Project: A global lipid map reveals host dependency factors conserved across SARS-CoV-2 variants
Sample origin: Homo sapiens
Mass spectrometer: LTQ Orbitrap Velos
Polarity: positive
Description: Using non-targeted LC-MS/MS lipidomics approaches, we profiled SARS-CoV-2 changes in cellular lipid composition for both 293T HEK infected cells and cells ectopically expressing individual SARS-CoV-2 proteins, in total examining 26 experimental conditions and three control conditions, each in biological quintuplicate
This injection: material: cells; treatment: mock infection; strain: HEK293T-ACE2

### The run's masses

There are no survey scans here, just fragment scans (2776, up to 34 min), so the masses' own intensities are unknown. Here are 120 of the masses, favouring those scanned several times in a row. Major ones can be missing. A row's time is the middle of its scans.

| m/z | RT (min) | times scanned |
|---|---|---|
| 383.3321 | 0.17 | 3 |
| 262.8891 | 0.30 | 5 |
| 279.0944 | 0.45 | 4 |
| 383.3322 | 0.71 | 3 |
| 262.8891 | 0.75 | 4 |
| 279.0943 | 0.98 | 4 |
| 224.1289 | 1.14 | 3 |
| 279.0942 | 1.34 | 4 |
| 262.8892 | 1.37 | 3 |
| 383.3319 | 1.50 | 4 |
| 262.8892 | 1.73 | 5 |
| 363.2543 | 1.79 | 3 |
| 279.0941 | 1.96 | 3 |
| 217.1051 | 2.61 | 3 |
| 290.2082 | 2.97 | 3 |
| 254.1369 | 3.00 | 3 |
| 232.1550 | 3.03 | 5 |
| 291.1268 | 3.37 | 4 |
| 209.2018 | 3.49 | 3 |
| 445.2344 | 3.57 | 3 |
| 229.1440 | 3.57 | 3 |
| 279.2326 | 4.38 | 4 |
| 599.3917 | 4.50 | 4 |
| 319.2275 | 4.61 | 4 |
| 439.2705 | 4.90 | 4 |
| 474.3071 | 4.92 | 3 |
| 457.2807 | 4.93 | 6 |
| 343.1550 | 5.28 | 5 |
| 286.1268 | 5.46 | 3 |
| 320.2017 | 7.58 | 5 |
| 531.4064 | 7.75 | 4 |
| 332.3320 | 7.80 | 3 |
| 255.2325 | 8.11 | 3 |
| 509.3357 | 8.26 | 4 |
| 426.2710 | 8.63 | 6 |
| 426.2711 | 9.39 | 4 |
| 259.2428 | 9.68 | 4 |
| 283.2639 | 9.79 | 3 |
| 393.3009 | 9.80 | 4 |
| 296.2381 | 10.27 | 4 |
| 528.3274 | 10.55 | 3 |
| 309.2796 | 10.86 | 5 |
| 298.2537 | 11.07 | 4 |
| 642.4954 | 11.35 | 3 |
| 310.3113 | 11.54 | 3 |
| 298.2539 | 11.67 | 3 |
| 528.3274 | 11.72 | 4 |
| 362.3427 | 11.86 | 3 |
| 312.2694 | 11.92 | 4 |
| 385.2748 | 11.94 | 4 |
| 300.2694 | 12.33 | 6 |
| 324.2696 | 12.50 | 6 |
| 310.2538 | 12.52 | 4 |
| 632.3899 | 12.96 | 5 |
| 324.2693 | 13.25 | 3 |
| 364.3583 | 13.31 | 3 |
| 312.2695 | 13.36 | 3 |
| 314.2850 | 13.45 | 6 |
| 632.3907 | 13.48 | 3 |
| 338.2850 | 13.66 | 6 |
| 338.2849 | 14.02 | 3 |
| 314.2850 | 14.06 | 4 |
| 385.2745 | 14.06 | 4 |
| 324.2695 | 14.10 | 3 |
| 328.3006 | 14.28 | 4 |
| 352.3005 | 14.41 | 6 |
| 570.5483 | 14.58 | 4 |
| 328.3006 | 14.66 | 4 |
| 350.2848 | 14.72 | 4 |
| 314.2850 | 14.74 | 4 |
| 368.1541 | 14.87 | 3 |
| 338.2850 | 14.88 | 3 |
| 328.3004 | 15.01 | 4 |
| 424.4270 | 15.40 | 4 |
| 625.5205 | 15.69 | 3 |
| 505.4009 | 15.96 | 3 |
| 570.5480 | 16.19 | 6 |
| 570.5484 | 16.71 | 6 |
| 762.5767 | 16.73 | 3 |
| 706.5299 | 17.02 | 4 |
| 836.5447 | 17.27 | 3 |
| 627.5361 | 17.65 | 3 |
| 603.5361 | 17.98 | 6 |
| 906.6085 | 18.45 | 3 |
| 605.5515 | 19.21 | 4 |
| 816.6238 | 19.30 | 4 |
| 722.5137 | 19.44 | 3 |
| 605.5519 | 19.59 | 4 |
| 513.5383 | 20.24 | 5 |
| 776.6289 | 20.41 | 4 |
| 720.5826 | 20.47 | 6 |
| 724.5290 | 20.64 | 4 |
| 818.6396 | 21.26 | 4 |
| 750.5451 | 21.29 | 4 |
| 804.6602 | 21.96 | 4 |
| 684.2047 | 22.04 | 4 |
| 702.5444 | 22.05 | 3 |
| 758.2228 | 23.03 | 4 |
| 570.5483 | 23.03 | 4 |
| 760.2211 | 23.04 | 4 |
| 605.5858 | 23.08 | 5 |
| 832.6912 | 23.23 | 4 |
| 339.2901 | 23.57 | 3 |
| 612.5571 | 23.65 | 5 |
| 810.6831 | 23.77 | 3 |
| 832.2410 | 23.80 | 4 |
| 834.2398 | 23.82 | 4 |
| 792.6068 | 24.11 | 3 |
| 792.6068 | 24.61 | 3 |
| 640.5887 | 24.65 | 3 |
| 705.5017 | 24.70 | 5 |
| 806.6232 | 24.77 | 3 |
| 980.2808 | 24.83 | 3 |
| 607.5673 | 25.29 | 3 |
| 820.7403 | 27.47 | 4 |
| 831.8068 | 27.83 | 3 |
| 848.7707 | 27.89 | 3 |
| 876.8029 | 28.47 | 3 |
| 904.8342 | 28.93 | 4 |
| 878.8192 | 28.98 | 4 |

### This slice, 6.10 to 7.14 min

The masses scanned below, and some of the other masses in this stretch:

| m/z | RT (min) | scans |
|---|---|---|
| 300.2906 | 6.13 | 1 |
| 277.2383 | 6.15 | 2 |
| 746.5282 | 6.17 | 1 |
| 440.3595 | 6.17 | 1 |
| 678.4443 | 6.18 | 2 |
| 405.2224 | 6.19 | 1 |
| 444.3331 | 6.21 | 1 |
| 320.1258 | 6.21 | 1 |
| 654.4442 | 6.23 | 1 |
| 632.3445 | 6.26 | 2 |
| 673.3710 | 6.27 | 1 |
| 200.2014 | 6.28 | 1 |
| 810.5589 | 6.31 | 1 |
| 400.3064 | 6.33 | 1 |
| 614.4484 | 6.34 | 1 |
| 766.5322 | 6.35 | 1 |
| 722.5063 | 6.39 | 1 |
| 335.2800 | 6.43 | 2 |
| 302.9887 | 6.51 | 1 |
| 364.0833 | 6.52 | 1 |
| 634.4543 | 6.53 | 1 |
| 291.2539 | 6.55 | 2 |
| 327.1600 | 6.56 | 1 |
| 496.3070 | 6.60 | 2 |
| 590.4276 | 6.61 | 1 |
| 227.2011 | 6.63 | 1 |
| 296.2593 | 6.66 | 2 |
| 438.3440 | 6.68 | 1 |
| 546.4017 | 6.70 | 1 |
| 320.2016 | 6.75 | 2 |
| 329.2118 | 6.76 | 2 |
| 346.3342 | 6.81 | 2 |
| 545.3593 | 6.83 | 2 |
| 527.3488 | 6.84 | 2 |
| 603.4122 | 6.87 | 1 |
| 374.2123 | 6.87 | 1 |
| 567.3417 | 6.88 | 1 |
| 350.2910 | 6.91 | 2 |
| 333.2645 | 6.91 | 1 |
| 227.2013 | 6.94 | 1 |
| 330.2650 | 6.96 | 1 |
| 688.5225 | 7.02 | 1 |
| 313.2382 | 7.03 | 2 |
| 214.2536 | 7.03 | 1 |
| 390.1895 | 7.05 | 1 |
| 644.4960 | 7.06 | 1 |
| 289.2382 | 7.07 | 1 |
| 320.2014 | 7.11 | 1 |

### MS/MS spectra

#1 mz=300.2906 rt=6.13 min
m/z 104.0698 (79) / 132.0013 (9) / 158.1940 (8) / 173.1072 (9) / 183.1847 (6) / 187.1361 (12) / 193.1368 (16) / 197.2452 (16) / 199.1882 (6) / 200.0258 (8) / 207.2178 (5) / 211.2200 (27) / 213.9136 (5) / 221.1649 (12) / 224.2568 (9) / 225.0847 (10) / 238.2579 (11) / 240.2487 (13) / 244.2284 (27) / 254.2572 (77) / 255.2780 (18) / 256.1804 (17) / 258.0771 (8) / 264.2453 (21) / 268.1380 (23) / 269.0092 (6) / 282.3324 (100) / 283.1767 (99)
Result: Ion formula probably C18H38NO2+. Some main peaks are unassigned, so the spectrum may be mixed.

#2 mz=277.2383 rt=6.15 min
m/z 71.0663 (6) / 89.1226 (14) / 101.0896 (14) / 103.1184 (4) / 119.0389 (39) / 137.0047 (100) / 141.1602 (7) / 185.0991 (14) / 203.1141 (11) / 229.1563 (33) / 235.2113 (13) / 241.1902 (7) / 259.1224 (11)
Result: Ion formula probably C15H33O4+. This scan alone may not settle the call. Some main peaks are unassigned, so the spectrum may be mixed.

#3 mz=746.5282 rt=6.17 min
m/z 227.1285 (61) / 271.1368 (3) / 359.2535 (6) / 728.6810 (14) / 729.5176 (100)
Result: Ion formula probably C36H76NO14+. This scan alone may not settle the call.

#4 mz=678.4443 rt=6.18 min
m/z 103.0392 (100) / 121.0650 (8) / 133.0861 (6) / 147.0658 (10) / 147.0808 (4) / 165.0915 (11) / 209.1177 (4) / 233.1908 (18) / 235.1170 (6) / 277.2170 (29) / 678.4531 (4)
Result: Likely formula C34H60O12 ([M+NH4]+, ion C34H64NO12+). Confidence 0.99.
Candidates for C34H60O12 [M+NH4]+, with the chance of each:
  CC(C)(C)CC(C)(C)c1ccc(OCCOCCOCCOCCOCCOCCOCCOCCOCCOCC(=O)O)cc1 (in silico), p=0.14
  CCCCCCCCc1ccc(OCCOCCOCCOCCOCCOCCOCCOCCOCCOCC(=O)O)cc1, p=0.14
  none of these, p=0.72
Assigned peaks:
  103.0392 C4H7O3+
  121.0650 C8H9O+
  133.0861 C6H13O3+
  147.0658 C6H11O4+
  165.0915 C10H13O2+
  233.1908 C16H25O+
  277.2170 C18H29O2+

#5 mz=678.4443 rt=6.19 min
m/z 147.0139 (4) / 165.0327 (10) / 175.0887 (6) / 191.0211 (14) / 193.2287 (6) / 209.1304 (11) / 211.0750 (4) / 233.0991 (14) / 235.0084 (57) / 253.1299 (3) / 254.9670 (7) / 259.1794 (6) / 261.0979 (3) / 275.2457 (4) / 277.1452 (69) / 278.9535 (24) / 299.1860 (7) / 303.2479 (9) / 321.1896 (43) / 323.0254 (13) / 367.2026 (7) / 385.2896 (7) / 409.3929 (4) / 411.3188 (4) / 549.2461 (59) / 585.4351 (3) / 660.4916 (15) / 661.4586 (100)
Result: Ion formula C34H64NO12+; adduct and structure open. This scan alone may not settle the call.

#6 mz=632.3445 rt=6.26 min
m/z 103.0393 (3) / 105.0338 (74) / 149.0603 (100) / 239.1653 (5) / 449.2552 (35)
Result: Likely formula C34H46O10 ([M+NH4]+, ion C34H50NO10+). Confidence 0.95.
Candidates for C34H46O10 [M+NH4]+, with the chance of each:
  O=C(CCCCCCCCCCC(=O)OCCOCCOC(=O)c1ccccc1)OCCOCCOC(=O)c1ccccc1 (in silico), p=0.21
  none of these, p=0.79
Assigned peaks:
  105.0338 C7H5O+
  149.0603 C9H9O2+
  239.1653 C14H23O3+
  449.2552 C25H37O7+

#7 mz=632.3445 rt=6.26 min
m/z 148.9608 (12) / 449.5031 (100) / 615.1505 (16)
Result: Ion formula C34H50NO10+; adduct and structure open. This scan alone may not settle the call. Some main peaks are unassigned, so the spectrum may be mixed.

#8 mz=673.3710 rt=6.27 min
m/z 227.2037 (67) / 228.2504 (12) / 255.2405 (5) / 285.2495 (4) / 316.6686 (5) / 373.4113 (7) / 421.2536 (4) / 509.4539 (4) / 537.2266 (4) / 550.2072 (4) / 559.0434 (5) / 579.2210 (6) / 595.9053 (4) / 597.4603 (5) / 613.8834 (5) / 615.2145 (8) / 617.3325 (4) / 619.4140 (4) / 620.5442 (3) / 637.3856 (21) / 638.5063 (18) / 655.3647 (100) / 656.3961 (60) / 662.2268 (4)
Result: Ion formula C36H53N2O10+; adduct and structure open. This ion alone may not settle the call. Some main peaks are unassigned, so the spectrum may be mixed.

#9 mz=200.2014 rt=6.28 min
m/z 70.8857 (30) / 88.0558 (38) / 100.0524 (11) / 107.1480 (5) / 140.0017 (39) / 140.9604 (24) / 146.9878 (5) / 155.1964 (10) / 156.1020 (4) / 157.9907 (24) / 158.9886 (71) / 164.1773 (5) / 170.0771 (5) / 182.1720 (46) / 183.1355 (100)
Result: Ion formula probably C12H26NO+. Some main peaks are unassigned, so the spectrum may be mixed.

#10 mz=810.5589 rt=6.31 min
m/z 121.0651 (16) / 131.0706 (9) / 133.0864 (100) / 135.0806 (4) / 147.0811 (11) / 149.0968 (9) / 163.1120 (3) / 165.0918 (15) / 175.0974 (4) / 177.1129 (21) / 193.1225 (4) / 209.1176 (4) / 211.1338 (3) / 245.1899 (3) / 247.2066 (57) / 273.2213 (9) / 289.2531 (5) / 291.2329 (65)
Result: Tentatively CCCCCCCCCc1ccc(OCCOCCOCCOCCOCCOCCOCCOCCOCCOCCOCCOCCOCCO)cc1 or a related isomer (C41H76O14, [M+NH4]+). Confidence 0.53. Likely class: Phenol ethers.
Candidates for C41H76O14 [M+NH4]+, with the chance of each:
  CCCCCCCCCc1ccc(OCCOCCOCCOCCOCCOCCOCCOCCOCCOCCOCCOCCOCCO)cc1, p=0.38
  CCC(C)CCC(CC)c1ccc(OCCOCCOCCOCCOCCOCCOCCOCCOCCOCCOCCOCCOCCO)cc1, p=0.06
  CCCCCCC(C)(C)c1ccc(OCCOCCOCCOCCOCCOCCOCCOCCOCCOCCOCCOCCOCCO)cc1, p=0.05
  CCCCCC(C)(CC)c1ccc(OCCOCCOCCOCCOCCOCCOCCOCCOCCOCCOCCOCCOCCO)cc1, p=0.04
  none of these, p=0.47
Assigned peaks:
  121.0651 C8H9O+
  131.0706 C6H11O3+
  133.0864 C6H13O3+
  147.0811 C10H11O+
  149.0968 C10H13O+
  165.0918 C10H13O2+
  177.1129 C8H17O4+
  193.1225 C12H17O2+
  209.1176 C12H17O3+
  247.2066 C17H27O+
  273.2213 C19H29O+
  289.2531 C20H33O+
  291.2329 C19H31O2+

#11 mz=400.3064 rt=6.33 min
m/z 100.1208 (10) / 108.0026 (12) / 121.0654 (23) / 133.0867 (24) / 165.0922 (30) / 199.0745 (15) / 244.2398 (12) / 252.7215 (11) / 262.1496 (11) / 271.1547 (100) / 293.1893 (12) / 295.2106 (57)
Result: [M+NH4]+ of C22H38O5; best candidate, uncertain: Triton X-45(n=4), CC(C)(C)CC(C)(C)c1ccc(OCCOCCOCCOCCO)cc1. Confidence 0.65.
Candidates for C22H38O5 [M+NH4]+, with the chance of each:
  Triton X-45(n=4), CC(C)(C)CC(C)(C)c1ccc(OCCOCCOCCOCCO)cc1, p=0.65
  none of these, p=0.35
Assigned peaks:
  121.0654 C8H9O+
  165.0922 C10H13O2+
  271.1547 C14H23O5+

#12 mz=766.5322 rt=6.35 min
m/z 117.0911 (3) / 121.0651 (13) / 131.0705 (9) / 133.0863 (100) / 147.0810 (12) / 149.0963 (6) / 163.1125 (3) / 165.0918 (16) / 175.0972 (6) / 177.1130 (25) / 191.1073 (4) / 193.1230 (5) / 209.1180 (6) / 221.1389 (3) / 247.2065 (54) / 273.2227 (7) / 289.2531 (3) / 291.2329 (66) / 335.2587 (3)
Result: Tentatively CCCCCCCCCc1ccc(OCCOCCOCCOCCOCCOCCOCCOCCOCCOCCOCCOCCO)cc1 or a related isomer (C39H72O13, [M+NH4]+). Confidence 0.53. Likely class: Phenol ethers.
Candidates for C39H72O13 [M+NH4]+, with the chance of each:
  CCCCCCCCCc1ccc(OCCOCCOCCOCCOCCOCCOCCOCCOCCOCCOCCOCCO)cc1, p=0.36
  CCC(C)CCC(CC)c1ccc(OCCOCCOCCOCCOCCOCCOCCOCCOCCOCCOCCOCCO)cc1, p=0.04
  CCCCCCC(C)(C)c1ccc(OCCOCCOCCOCCOCCOCCOCCOCCOCCOCCOCCOCCO)cc1, p=0.03
  none of these, p=0.57
Assigned peaks:
  121.0651 C8H9O+
  131.0705 C6H11O3+
  133.0863 C6H13O3+
  147.0810 C10H11O+
  149.0963 C10H13O+
  165.0918 C10H13O2+
  175.0972 C8H15O4+
  177.1130 C8H17O4+
  193.1230 C12H17O2+
  209.1180 C12H17O3+
  247.2065 C17H27O+
  273.2227 C19H29O+
  291.2329 C19H31O2+

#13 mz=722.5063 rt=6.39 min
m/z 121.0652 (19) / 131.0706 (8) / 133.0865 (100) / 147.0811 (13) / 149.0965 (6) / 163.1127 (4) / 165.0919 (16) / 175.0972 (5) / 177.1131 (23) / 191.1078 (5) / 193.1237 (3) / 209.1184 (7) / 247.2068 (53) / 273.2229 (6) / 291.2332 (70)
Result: Tentatively CCCCCCCCCc1ccc(OCCOCCOCCOCCOCCOCCOCCOCCOCCOCCOCCO)cc1 or a related isomer (C37H68O12, [M+NH4]+). Confidence 0.53.
Candidates for C37H68O12 [M+NH4]+, with the chance of each:
  CCCCCCCCCc1ccc(OCCOCCOCCOCCOCCOCCOCCOCCOCCOCCOCCO)cc1, p=0.39
  CCCCCCC(C)(C)c1ccc(OCCOCCOCCOCCOCCOCCOCCOCCOCCOCCOCCO)cc1, p=0.05
  CCC(C)CCC(CC)c1ccc(OCCOCCOCCOCCOCCOCCOCCOCCOCCOCCOCCO)cc1, p=0.05
  CCCCCC(C)(CC)c1ccc(OCCOCCOCCOCCOCCOCCOCCOCCOCCOCCOCCO)cc1, p=0.04
  none of these, p=0.47
Assigned peaks:
  121.0652 C8H9O+
  131.0706 C6H11O3+
  133.0865 C6H13O3+
  147.0811 C10H11O+
  149.0965 C10H13O+
  163.1127 C11H15O+
  165.0919 C10H13O2+
  175.0972 C8H15O4+
  177.1131 C8H17O4+
  191.1078 C12H15O2+
  209.1184 C12H17O3+
  247.2068 C17H27O+
  273.2229 C19H29O+
  291.2332 C19H31O2+

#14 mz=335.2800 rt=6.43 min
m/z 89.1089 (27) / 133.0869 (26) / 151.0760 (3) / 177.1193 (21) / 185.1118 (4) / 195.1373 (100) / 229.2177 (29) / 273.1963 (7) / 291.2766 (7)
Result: Ion formula C18H39O5+; adduct and structure open. This scan alone may not settle the call. Some main peaks are unassigned, so the spectrum may be mixed.

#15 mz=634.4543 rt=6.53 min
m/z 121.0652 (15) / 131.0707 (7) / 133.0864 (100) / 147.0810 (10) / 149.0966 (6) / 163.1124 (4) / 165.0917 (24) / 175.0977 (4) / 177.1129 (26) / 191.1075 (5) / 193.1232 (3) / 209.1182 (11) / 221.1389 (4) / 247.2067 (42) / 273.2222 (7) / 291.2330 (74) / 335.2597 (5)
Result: [M+NH4]+ of C33H60O10; best candidate, uncertain: Nonoxynol-9, CCCCCCCCCc1ccc(OCCOCCOCCOCCOCCOCCOCCOCCOCCO)cc1. Confidence 0.52. Likely class: Phenol ethers.
Candidates for C33H60O10 [M+NH4]+, with the chance of each:
  Nonoxynol-9, CCCCCCCCCc1ccc(OCCOCCOCCOCCOCCOCCOCCOCCOCCO)cc1, p=0.52
  CCC(C)CCC(CC)c1ccc(OCCOCCOCCOCCOCCOCCOCCOCCOCCO)cc1, p=0.07
  CCC(C)CC(C)(CC)c1ccc(OCCOCCOCCOCCOCCOCCOCCOCCOCCO)cc1, p=0.06
  CCCCCCC(C)(C)c1ccc(OCCOCCOCCOCCOCCOCCOCCOCCOCCO)cc1, p=0.05
  none of these, p=0.30
Assigned peaks:
  121.0652 C8H9O+
  131.0707 C6H11O3+
  133.0864 C6H13O3+
  147.0810 C10H11O+
  149.0966 C10H13O+
  165.0917 C10H13O2+
  177.1129 C8H17O4+
  191.1075 C12H15O2+
  209.1182 C12H17O3+
  247.2067 C17H27O+
  273.2222 C19H29O+
  291.2330 C19H31O2+
  335.2597 C21H35O3+

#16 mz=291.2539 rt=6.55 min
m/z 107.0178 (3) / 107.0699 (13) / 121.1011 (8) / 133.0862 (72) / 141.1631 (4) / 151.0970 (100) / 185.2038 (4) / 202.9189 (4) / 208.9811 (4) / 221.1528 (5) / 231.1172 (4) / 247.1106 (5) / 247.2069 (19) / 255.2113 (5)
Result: Likely formula C16H34O4 ([M+H]+, ion C16H35O4+). Confidence 0.98. Likely class: Organooxygen compounds.
Candidates for C16H34O4 [M+H]+, with the chance of each:
  2-[2-(2-decoxyethoxy)ethoxy]ethanol, CCCCCCCCCCOCCOCCOCCO, p=0.31
  none of these, p=0.69
Assigned peaks:
  107.0699 C4H11O3+
  121.1011 C9H13+
  151.0970 C6H15O4+

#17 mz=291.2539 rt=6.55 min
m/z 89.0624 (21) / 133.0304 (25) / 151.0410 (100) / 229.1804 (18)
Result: Ion formula C16H35O4+; adduct and structure open. This scan alone may not settle the call. Some main peaks are unassigned, so the spectrum may be mixed.

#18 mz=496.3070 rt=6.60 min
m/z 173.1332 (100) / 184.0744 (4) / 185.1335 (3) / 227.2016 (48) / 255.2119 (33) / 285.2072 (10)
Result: Formula only (level 4): ion C30H42NO5+; adduct uncertain.
Assigned peaks:
  173.1332 C13H17+
  227.2016 C14H27O2+
  255.2119 C19H27+
  285.2072 C16H29O4+

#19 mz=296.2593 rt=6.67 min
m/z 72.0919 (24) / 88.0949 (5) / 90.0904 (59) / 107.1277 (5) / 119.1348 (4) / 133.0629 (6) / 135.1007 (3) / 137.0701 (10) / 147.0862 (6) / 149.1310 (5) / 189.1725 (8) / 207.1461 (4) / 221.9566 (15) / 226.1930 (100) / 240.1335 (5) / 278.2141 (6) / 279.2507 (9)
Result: Ion formula C18H34NO2+; adduct and structure open. Confidence 0.94.

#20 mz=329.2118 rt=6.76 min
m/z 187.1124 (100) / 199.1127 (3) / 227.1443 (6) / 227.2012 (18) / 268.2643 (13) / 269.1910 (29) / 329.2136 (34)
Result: Ion formula C21H29O3+; adduct and structure open. Confidence 1.00.
Assigned peaks:
  187.1124 C13H15O+
  227.1443 C16H19O+
  269.1910 C19H25O+ loss of C2H4O2
  329.2136 C21H29O3+ (precursor)

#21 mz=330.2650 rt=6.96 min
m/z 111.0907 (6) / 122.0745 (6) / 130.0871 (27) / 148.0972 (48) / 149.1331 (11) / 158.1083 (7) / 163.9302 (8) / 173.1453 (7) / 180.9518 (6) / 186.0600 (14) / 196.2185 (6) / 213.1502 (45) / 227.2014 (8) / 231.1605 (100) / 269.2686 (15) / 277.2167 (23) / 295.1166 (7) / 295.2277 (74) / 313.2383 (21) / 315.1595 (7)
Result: Ion formula C18H36NO4+; adduct and structure open. Confidence 1.00.
Assigned peaks:
  149.1331 C11H17+
  213.1502 C12H21O3+
  227.2014 C14H27O2+
  231.1605 C12H23O4+ loss of C6H13N
  277.2167 C18H29O2+ loss of 2 H2O + NH3
  295.2277 C18H31O3+ loss of H2O + NH3
  313.2383 C18H33O4+ loss of NH3

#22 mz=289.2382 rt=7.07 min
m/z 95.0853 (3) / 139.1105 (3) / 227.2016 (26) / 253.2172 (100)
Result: Likely formula C16H32O4 ([M+H]+, ion C16H33O4+). Confidence 0.97.
Assigned peaks:
  227.2016 C14H27O2+ loss of C2H6O2
  253.2172 C16H29O2+ loss of 2 H2O

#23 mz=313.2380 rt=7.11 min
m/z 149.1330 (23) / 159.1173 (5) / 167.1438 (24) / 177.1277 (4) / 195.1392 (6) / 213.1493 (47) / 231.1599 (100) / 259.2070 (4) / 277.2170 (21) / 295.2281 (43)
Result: Ion formula C18H33O4+; adduct and structure open. Confidence 1.00.
Candidates for C18H32O4 [M+H]+, with the chance of each:
  C=CCCCCOC(=O)CCCCCCCCCCC(=O)O (in silico), p=0.07
  1,8-dioxacycloicosane-9,20-dione, O=C1CCCCCCCCCCC(=O)OCCCCCCO1, p=0.05
  none of these, p=0.88
Assigned peaks:
  149.1330 C11H17+
  159.1173 C12H15+
  167.1438 C11H19O+
  195.1392 C12H19O2+
  213.1493 C12H21O3+
  231.1599 C12H23O4+ loss of C6H10
  277.2170 C18H29O2+ loss of 2 H2O
  295.2281 C18H31O3+ loss of H2O

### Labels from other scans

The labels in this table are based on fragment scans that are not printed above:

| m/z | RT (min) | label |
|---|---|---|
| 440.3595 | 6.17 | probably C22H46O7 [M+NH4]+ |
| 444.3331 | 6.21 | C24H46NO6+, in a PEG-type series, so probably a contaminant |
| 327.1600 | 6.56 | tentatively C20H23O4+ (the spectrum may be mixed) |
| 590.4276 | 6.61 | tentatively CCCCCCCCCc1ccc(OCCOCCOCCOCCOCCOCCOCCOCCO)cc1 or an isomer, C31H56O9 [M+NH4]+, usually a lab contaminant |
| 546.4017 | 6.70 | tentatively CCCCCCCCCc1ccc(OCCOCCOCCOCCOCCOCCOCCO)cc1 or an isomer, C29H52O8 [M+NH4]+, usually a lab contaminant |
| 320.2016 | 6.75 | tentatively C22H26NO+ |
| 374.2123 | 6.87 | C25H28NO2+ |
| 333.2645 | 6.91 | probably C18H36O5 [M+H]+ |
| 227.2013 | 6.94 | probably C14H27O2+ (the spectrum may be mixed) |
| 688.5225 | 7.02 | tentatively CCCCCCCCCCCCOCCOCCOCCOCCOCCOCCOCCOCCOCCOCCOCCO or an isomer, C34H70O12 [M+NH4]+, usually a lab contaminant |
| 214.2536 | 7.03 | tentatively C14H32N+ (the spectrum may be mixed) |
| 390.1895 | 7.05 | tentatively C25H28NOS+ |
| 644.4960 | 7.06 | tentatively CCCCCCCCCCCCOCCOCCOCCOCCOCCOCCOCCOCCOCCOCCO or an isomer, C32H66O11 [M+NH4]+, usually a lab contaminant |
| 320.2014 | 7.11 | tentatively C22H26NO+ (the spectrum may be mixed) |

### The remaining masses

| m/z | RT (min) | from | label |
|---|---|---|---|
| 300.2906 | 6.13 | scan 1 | tentatively C18H38NO2+ (the spectrum may be mixed) |
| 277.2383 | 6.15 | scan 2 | tentatively C15H33O4+ (the spectrum may be mixed) |
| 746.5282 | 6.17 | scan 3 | tentatively C36H76NO14+ |
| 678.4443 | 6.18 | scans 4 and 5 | probably C34H60O12 [M+NH4]+ |
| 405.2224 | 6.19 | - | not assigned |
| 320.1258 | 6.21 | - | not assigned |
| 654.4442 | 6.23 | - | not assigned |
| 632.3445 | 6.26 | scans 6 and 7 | probably C34H46O10 [M+NH4]+ |
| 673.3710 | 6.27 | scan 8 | probably C36H53N2O10+ (the spectrum may be mixed) |
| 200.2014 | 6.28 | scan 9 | tentatively C12H26NO+ (the spectrum may be mixed) |
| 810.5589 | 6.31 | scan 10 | tentatively CCCCCCCCCc1ccc(OCCOCCOCCOCCOCCOCCOCCOCCOCCOCCOCCOCCOCCO)cc1 or an isomer, C41H76O14 [M+NH4]+, usually a lab contaminant |
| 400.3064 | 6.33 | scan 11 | tentatively Triton X-45(n=4), C22H38O5 [M+NH4]+, usually a lab contaminant |
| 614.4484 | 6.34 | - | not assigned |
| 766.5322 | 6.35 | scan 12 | tentatively CCCCCCCCCc1ccc(OCCOCCOCCOCCOCCOCCOCCOCCOCCOCCOCCOCCO)cc1 or an isomer, C39H72O13 [M+NH4]+, usually a lab contaminant |
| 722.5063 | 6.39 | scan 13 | tentatively CCCCCCCCCc1ccc(OCCOCCOCCOCCOCCOCCOCCOCCOCCOCCOCCO)cc1 or an isomer, C37H68O12 [M+NH4]+, usually a lab contaminant |
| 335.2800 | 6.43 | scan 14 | probably C18H39O5+ (the spectrum may be mixed) |
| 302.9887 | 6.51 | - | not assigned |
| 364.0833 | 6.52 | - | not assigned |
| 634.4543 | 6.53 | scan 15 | tentatively Nonoxynol-9, C33H60O10 [M+NH4]+, usually a lab contaminant |
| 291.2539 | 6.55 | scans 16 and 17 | probably C16H34O4 [M+H]+ |
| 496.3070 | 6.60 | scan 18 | C30H42NO5+ |
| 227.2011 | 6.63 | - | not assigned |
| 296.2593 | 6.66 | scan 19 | C18H34NO2+ |
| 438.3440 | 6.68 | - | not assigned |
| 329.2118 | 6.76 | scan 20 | C21H29O3+ |
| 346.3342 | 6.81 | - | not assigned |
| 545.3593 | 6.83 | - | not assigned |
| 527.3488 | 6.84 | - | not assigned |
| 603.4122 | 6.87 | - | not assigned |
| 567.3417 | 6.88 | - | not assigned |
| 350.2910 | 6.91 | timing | probably [M+NH4]+ of the molecule that gives 333.2645 (C18H36O5) |
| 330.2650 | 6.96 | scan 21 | C18H36NO4+ |
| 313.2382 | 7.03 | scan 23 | C18H33O4+ |
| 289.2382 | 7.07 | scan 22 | probably C16H32O4 [M+H]+ |

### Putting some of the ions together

- At 6.91 min, 2 masses probably come from one molecule, C18H36O5: 333.2645 [M+H]+ and 350.2910 [M+NH4]+.